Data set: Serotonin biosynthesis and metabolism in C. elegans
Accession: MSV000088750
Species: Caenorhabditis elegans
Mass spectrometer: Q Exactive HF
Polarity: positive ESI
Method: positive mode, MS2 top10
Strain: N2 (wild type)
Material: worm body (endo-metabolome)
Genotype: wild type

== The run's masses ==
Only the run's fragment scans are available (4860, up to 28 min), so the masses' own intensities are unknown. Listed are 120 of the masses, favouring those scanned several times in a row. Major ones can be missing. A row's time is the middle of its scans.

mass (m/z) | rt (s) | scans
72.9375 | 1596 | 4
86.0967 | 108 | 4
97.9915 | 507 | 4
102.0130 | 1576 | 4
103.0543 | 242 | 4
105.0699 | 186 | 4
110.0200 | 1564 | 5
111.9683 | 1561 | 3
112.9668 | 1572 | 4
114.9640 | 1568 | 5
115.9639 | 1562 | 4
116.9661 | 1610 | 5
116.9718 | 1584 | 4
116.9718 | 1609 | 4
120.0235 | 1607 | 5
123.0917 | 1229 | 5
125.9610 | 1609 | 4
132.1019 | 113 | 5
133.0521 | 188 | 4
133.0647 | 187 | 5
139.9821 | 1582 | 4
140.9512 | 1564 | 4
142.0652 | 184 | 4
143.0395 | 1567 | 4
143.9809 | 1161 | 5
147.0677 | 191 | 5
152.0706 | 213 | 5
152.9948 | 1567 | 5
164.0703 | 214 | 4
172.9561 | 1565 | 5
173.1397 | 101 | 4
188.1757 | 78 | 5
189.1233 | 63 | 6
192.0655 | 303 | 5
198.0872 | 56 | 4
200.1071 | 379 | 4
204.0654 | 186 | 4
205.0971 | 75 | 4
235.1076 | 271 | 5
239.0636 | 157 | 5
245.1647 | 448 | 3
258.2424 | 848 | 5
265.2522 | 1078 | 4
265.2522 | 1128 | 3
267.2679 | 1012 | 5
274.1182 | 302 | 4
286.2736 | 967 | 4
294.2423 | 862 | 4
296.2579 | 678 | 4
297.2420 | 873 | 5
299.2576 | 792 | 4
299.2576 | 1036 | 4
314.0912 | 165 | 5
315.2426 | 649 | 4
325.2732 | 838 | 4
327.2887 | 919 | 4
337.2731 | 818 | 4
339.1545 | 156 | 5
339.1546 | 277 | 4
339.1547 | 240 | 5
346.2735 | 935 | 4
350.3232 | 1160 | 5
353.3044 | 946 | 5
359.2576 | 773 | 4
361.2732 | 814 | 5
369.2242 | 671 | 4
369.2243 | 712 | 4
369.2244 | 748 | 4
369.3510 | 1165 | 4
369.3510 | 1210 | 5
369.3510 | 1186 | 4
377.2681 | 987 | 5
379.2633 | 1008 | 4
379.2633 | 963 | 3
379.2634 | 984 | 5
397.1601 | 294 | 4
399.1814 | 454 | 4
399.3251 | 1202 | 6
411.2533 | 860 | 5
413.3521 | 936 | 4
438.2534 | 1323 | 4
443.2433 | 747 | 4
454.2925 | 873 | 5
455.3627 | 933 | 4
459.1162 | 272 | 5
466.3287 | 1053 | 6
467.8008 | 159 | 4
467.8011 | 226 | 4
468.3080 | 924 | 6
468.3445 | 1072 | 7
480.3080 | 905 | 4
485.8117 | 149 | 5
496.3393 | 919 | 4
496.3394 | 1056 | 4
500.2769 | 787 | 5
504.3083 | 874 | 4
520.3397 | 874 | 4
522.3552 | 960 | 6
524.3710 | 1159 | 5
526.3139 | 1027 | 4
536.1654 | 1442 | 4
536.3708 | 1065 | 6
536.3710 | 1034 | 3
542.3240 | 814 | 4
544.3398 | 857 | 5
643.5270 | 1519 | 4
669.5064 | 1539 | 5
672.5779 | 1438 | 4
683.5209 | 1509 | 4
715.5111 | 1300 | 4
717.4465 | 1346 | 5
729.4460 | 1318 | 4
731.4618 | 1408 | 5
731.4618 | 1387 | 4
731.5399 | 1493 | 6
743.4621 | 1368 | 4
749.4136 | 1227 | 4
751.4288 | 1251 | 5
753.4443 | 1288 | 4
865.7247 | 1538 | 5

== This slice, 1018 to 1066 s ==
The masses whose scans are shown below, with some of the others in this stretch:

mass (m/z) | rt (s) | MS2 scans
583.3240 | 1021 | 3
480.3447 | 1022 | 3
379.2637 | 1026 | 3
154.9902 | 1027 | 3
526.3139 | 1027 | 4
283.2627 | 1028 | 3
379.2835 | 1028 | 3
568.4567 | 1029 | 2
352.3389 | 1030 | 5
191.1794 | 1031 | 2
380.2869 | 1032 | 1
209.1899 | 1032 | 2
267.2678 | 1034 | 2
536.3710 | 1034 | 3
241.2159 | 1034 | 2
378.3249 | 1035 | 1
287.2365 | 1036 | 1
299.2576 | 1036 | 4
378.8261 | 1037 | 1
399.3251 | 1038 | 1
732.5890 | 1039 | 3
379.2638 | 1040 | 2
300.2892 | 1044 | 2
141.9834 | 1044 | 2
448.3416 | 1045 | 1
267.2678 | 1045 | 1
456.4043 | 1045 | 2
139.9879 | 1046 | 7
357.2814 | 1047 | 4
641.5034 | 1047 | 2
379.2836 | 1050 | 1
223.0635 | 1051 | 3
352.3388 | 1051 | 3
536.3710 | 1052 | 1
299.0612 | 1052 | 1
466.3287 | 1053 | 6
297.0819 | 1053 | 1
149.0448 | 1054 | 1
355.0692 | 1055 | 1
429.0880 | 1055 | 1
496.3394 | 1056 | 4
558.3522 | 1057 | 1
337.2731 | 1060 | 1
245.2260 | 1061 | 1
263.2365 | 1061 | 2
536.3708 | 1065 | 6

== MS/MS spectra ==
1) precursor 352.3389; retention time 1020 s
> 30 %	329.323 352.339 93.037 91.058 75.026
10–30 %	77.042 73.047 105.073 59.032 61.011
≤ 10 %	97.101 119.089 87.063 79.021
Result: Small ions: 97.101 C7H13+.

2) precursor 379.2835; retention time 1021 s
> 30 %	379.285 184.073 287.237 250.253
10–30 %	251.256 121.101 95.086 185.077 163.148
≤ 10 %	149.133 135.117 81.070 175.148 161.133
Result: Small ions: 163.148 C12H19+, 161.133 C12H17+, 149.133 C11H17+, 135.117 C10H15+, 121.101 C9H13+, 95.086 C7H11+, 81.070 C6H9+.

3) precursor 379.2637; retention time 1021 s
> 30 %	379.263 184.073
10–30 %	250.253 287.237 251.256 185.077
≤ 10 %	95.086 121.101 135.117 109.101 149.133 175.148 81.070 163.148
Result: Small ions: 163.148 C12H19+, 149.133 C11H17+, 135.117 C10H15+, 121.101 C9H13+, 109.101 C8H13+, 95.086 C7H11+, 81.070 C6H9+.

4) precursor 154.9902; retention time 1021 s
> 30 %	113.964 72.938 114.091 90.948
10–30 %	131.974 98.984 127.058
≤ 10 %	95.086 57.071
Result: Likely inorganic or metal-containing ion. Confidence 0.80.

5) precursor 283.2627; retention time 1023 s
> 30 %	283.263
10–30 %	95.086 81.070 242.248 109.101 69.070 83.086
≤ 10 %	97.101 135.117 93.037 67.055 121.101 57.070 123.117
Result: C18H35O2+; most likely C18H34O2 as [M+H]+. No structure assigned. Confidence 0.81.
Peaks:
  283.263 = C18H35O2+ (precursor)
  135.117 = C10H15+
  123.117 = C9H15+
  121.101 = C9H13+
  109.101 = C8H13+
  97.101 = C7H13+
  95.086 = C7H11+
  83.086 = C6H11+
  81.070 = C6H9+
  69.070 = C5H9+
  67.055 = C5H7+
  57.070 = C4H9+

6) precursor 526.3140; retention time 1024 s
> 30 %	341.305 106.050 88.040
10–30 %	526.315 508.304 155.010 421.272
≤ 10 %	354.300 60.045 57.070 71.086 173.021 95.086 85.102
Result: C24H48NO9P, [M+H]+: LPS 18:0 or an isomer (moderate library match). (lysophosphatidylserine).
Peaks:
  526.315 = C24H49NO9P+ (precursor)
  421.272 = C21H42O6P+
  354.300 = C21H40NO3+
  341.305 = C21H41O3+
  173.021 = C3H10O6P+
  155.010 = C3H8O5P+
  106.050 = C3H8NO3+
  95.086 = C7H11+

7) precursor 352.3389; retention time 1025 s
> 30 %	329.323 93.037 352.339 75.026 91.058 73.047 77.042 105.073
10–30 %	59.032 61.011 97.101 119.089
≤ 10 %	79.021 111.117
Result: Small ions: 111.117 C8H15+, 97.101 C7H13+.

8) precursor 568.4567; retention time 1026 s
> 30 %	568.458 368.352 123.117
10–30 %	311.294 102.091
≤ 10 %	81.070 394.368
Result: Composition C33H62NO6+; not identified further. Confidence 0.99. Class: Fatty Acyls.
Peaks:
  568.458 = C33H62NO6+ (precursor)
  394.368 = C25H48NO2+
  368.352 = C23H46NO2+
  311.294 = C20H39O2+
  123.117 = C9H15+
  102.091 = C5H12NO+
  81.070 = C6H9+

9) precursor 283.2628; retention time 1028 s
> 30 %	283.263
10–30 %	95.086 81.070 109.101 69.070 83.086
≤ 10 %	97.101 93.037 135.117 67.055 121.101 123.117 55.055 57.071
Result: C18H35O2+; most likely C18H34O2 as [M+H]+. No structure assigned. Confidence 0.81.
Peaks:
  283.263 = C18H35O2+ (precursor)
  135.117 = C10H15+
  123.117 = C9H15+
  121.101 = C9H13+
  109.101 = C8H13+
  97.101 = C7H13+
  95.086 = C7H11+
  83.086 = C6H11+
  81.070 = C6H9+
  69.070 = C5H9+
  67.055 = C5H7+
  57.071 = C4H9+
  55.055 = C4H7+

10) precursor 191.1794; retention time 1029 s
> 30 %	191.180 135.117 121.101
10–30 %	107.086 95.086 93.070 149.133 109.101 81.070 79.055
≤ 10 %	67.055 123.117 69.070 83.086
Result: Composition C14H23+; not identified further. Confidence 1.00.
Peaks:
  191.180 = C14H23+ (precursor)
  149.133 = C11H17+ loss of C3H6
  135.117 = C10H15+ loss of C4H8
  123.117 = C9H15+ loss of C5H8
  121.101 = C9H13+ loss of C5H10
  109.101 = C8H13+ loss of C6H10
  107.086 = C8H11+ loss of C6H12
  95.086 = C7H11+ loss of C7H12
  93.070 = C7H9+ loss of C7H14
  83.086 = C6H11+
  81.070 = C6H9+
  79.055 = C6H7+
  69.070 = C5H9+
  67.055 = C5H7+

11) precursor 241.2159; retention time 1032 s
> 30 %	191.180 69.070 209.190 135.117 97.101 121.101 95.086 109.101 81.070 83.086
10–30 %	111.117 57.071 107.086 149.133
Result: C15H29O2+; most likely C15H28O2 as [M+H]+. No structure assigned. Confidence 0.77. Class: Fatty Acyls.
Peaks:
  209.190 = C14H25O+ loss of CH4O
  191.180 = C14H23+
  121.101 = C9H13+
  111.117 = C8H15+
  109.101 = C8H13+
  107.086 = C8H11+
  97.101 = C7H13+
  95.086 = C7H11+
  83.086 = C6H11+
  81.070 = C6H9+
  69.070 = C5H9+
  57.071 = C4H9+

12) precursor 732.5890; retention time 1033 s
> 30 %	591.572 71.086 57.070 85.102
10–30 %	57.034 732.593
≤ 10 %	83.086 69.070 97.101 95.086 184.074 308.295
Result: Composition C41H83NO7P+; not identified further. Confidence 0.98. Class: Glycerophospholipids.
Peaks:
  732.593 = C41H83NO7P+ (precursor)
  591.572 = C39H75O3+
  308.295 = C20H38NO+
  184.074 = C5H15NO4P+
  97.101 = C7H13+
  95.086 = C7H11+
  85.102 = C6H13+
  83.086 = C6H11+
  71.086 = C5H11+
  69.070 = C5H9+
  57.070 = C4H9+
  57.034 = C3H5O+

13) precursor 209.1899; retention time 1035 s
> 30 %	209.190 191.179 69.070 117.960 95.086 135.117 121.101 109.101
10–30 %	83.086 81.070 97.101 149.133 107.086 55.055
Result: Composition C14H25O+; not identified further. Confidence 1.00. Class: Fatty Acyls.
Peaks:
  209.190 = C14H25O+ (precursor)
  191.179 = C14H23+ loss of H2O
  149.133 = C11H17+ loss of C3H8O
  135.117 = C10H15+ loss of C4H10O
  121.101 = C9H13+ loss of C5H12O
  109.101 = C8H13+
  107.086 = C8H11+
  97.101 = C7H13+
  95.086 = C7H11+
  83.086 = C6H11+
  81.070 = C6H9+
  69.070 = C5H9+
  55.055 = C4H7+

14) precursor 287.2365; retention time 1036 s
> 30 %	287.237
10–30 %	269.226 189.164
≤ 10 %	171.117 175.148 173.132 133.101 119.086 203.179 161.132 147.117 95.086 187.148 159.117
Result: Composition C20H31O+; not identified further. Confidence 1.00.
Peaks:
  287.237 = C20H31O+ (precursor)
  269.226 = C20H29+ loss of H2O
  203.179 = C15H23+ loss of C5H8O
  189.164 = C14H21+ loss of C6H10O
  187.148 = C14H19+
  175.148 = C13H19+
  173.132 = C13H17+
  171.117 = C13H15+
  161.132 = C12H17+
  159.117 = C12H15+
  147.117 = C11H15+
  133.101 = C10H13+
  119.086 = C9H11+
  95.086 = C7H11+

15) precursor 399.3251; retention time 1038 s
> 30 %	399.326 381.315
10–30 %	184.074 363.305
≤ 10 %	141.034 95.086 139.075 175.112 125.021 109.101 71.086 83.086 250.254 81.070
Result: Losses from the precursor: H2O to 381.315, 2 H2O to 363.305. Small ions: 109.101 C8H13+, 95.086 C7H11+, 83.086 C6H11+, 81.070 C6H9+, 71.086 C5H11+.

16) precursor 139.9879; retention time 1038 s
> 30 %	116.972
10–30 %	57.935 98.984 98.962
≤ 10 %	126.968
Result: Likely inorganic or metal-containing ion. Confidence 0.80.

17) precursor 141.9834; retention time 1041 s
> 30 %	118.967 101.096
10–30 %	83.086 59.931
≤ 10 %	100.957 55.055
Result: Likely inorganic or metal-containing ion. Confidence 0.80.

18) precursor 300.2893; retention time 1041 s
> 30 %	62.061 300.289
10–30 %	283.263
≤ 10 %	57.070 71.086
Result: [M+H]+, C18H37NO2, O=C(CCCCCCCCCCCCCCC)NCCO, Palmitoylethanolamide [level 2] Chain isomers are possible. Belongs to Organic acids and derivatives > Carboximidic acids and derivatives.
Peaks:
  300.289 = C18H38NO2+ (precursor)
  283.263 = C18H35O2+ loss of NH3
  71.086 = C5H11+
  62.061 = C2H8NO+
  57.070 = C4H9+

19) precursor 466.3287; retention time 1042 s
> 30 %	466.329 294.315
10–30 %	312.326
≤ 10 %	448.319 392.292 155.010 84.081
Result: C23H49NO6P+; most likely C23H48NO6P as [M+H]+. No structure assigned. Confidence 0.97. Class: Glycerophospholipids.
Peaks:
  466.329 = C23H49NO6P+ (precursor)
  448.319 = C23H47NO5P+ loss of H2O
  392.292 = C20H43NO4P+ loss of C3H6O2
  312.326 = C20H42NO+
  294.315 = C20H40N+
  155.010 = C3H8O5P+
  84.081 = C5H10N+

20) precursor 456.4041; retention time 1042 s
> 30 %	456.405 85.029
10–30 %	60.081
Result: Lipid: CAR 20:0 (C27H53NO4, [M+H]+).
Peaks:
  456.405 = C27H54NO4+ (precursor)
  85.029 = C4H5O2+
  60.081 = C3H10N+

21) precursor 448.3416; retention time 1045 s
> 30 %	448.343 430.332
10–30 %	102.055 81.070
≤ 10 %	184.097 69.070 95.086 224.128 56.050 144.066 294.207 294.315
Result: Tentative composition C27H46NO4+. Confidence 0.67.
Peaks:
  448.343 = C27H46NO4+ (precursor)
  430.332 = C27H44NO3+ loss of H2O
  294.315 = C20H40N+
  294.207 = C17H28NO3+
  224.128 = C12H18NO3+
  184.097 = C9H14NO3+
  144.066 = C6H10NO3+
  102.055 = C4H8NO2+
  95.086 = C7H11+
  81.070 = C6H9+
  69.070 = C5H9+
  56.050 = C3H6N+

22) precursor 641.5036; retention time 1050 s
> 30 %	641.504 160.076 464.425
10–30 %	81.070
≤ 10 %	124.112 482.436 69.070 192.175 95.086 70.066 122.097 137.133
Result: Tentative formulas, best first: C43H65N2O2+, score 0.48. Small ions: 124.112 C8H14N+, 122.097 C8H12N+, 95.086 C7H11+, 81.070 C6H9+, 70.066 C4H8N+, 69.070 C5H9+.

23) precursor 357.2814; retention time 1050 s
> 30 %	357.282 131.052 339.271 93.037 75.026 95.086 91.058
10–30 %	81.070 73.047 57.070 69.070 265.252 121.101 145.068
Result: Tentative formulas, best first: C21H41O2S+, score 0.35. Losses from the precursor: H2O to 339.271. Small ions: 121.101 C9H13+, 95.086 C7H11+, 81.070 C6H9+, 69.070 C5H9+, 57.070 C4H9+.

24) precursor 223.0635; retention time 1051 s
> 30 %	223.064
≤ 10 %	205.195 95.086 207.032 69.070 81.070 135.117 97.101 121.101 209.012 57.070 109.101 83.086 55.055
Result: Small ions: 97.101 C7H13+, 95.086 C7H11+, 83.086 C6H11+, 81.070 C6H9+, 69.070 C5H9+, 57.070 C4H9+, 55.055 C4H7+.

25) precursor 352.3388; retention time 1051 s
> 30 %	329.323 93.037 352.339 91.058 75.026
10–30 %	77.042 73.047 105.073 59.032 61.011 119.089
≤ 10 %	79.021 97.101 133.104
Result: Small ions: 97.101 C7H13+.

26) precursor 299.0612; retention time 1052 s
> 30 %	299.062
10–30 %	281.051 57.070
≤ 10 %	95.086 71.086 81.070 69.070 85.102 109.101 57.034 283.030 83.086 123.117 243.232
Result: Losses from the precursor: H2O to 281.051. Small ions: 95.086 C7H11+, 85.102 C6H13+, 83.086 C6H11+, 81.070 C6H9+, 71.086 C5H11+, 69.070 C5H9+, 57.070 C4H9+, 57.034 C3H5O+.

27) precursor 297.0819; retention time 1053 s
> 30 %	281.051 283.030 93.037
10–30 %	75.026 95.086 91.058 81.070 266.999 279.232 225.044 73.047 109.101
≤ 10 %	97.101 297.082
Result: Small ions: 95.086 C7H11+, 81.070 C6H9+.

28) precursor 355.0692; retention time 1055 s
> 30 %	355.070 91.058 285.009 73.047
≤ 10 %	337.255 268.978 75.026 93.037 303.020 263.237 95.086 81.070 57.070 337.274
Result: Likely siloxane background ion. Confidence 0.95.

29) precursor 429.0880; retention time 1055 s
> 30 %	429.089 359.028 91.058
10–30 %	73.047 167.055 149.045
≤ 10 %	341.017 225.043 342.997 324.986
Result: Likely siloxane background ion. Confidence 0.95.

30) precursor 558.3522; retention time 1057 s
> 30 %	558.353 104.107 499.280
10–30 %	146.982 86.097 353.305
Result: A weak lead: LPC 19:1, C27H54NO7P, [M+Na]+. Confidence 0.51.
Peaks:
  558.353 = C27H54NNaO7P+ (precursor)
  499.280 = C24H45NaO7P+ loss of C3H9N
  353.305 = C22H41O3+
  146.982 = C2H5NaO4P+
  104.107 = C5H14NO+
  86.097 = C5H12N+

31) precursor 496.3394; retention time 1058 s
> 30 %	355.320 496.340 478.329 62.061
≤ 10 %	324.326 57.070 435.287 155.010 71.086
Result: [M+H]+ of LPE 19:0, C24H50NO7P (rule-based lipid annotation).
Peaks:
  496.340 = C24H51NO7P+ (precursor)
  478.329 = C24H49NO6P+ loss of H2O
  435.287 = C22H44O6P+ loss of C2H7NO
  355.320 = C22H43O3+
  324.326 = C21H42NO+
  155.010 = C3H8O5P+
  71.086 = C5H11+
  62.061 = C2H8NO+
  57.070 = C4H9+

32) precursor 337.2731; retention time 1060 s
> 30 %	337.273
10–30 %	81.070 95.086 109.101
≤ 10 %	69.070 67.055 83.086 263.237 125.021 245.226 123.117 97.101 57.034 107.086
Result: Composition C21H37O3+; not identified further. Confidence 1.00.
Peaks:
  337.273 = C21H37O3+ (precursor)
  263.237 = C18H31O+ loss of C3H6O2
  245.226 = C18H29+ loss of C3H8O3
  123.117 = C9H15+
  109.101 = C8H13+
  107.086 = C8H11+
  97.101 = C7H13+
  95.086 = C7H11+
  83.086 = C6H11+
  81.070 = C6H9+
  69.070 = C5H9+
  67.055 = C5H7+
  57.034 = C3H5O+

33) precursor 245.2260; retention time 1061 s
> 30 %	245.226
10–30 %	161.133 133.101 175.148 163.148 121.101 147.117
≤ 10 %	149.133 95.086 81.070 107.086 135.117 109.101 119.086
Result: Composition C18H29+; not identified further. Confidence 1.00.
Peaks:
  245.226 = C18H29+ (precursor)
  175.148 = C13H19+ loss of C5H10
  163.148 = C12H19+ loss of C6H10
  161.133 = C12H17+ loss of C6H12
  149.133 = C11H17+ loss of C7H12
  147.117 = C11H15+ loss of C7H14
  135.117 = C10H15+
  133.101 = C10H13+
  121.101 = C9H13+
  119.086 = C9H11+
  109.101 = C8H13+
  107.086 = C8H11+
  95.086 = C7H11+
  81.070 = C6H9+

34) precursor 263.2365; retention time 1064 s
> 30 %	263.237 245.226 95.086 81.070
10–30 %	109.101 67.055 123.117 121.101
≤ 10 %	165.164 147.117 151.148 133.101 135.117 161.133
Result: Composition C18H31O+; not identified further. Confidence 1.00. Class: Fatty Acyls.
Peaks:
  263.237 = C18H31O+ (precursor)
  245.226 = C18H29+ loss of H2O
  165.164 = C12H21+ loss of C6H10O
  161.133 = C12H17+
  151.148 = C11H19+
  147.117 = C11H15+
  135.117 = C10H15+
  133.101 = C10H13+
  123.117 = C9H15+
  121.101 = C9H13+
  109.101 = C8H13+
  95.086 = C7H11+
  81.070 = C6H9+
  67.055 = C5H7+

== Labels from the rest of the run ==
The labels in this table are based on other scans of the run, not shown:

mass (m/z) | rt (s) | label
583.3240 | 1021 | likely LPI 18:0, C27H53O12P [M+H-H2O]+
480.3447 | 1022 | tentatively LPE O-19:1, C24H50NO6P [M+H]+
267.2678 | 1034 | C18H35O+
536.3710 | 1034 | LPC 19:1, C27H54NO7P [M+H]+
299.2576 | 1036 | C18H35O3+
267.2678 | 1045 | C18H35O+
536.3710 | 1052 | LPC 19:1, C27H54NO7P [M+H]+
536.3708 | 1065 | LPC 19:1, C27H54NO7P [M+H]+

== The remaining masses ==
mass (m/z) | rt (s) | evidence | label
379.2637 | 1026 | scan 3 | unlabelled
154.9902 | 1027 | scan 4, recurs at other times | probably an inorganic or metal-containing ion (perhaps background, or a peak's tail)
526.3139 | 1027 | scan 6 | tentatively LPS 18:0 or an isomer, C24H48NO9P [M+H]+
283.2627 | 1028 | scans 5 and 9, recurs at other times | probably C18H34O2 [M+H]+ (perhaps background, or a peak's tail)
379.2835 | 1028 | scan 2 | unlabelled
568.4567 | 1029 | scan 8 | C33H62NO6+
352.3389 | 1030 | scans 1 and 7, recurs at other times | unlabelled (perhaps background, or a peak's tail)
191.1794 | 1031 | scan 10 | C14H23+
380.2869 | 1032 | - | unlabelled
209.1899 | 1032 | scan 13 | C14H25O+
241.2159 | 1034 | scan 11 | probably C15H28O2 [M+H]+
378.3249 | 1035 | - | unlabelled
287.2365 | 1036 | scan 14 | C20H31O+
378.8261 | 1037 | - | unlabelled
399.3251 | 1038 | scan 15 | unlabelled
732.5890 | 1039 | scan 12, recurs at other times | C41H83NO7P+ (perhaps background, or a peak's tail)
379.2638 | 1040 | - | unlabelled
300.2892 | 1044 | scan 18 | putatively Palmitoylethanolamide or an isomer, C18H37NO2 [M+H]+
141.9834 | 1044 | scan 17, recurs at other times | probably an inorganic or metal-containing ion (perhaps background, or a peak's tail)
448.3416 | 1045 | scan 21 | tentatively C27H46NO4+
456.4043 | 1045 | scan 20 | CAR 20:0, C27H53NO4 [M+H]+
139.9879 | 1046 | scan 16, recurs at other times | probably an inorganic or metal-containing ion (perhaps background, or a peak's tail)
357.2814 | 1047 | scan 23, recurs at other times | unlabelled (perhaps background, or a peak's tail)
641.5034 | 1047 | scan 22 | unlabelled
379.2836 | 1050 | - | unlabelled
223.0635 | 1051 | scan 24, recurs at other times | unlabelled (perhaps background, or a peak's tail)
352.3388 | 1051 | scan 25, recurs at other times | unlabelled (perhaps background, or a peak's tail)
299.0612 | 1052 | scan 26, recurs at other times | unlabelled (perhaps background, or a peak's tail)
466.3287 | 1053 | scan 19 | probably C23H48NO6P [M+H]+
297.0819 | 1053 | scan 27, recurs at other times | unlabelled (perhaps background, or a peak's tail)
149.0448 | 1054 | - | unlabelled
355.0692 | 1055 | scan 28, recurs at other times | probably a siloxane background ion (perhaps background, or a peak's tail)
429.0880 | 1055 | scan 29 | probably a siloxane background ion
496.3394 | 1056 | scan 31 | LPE 19:0, C24H50NO7P [M+H]+
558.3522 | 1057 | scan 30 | tentatively LPC 19:1, C27H54NO7P [M+Na]+
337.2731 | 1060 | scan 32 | C21H37O3+
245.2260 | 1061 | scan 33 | C18H29+
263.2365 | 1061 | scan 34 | C18H31O+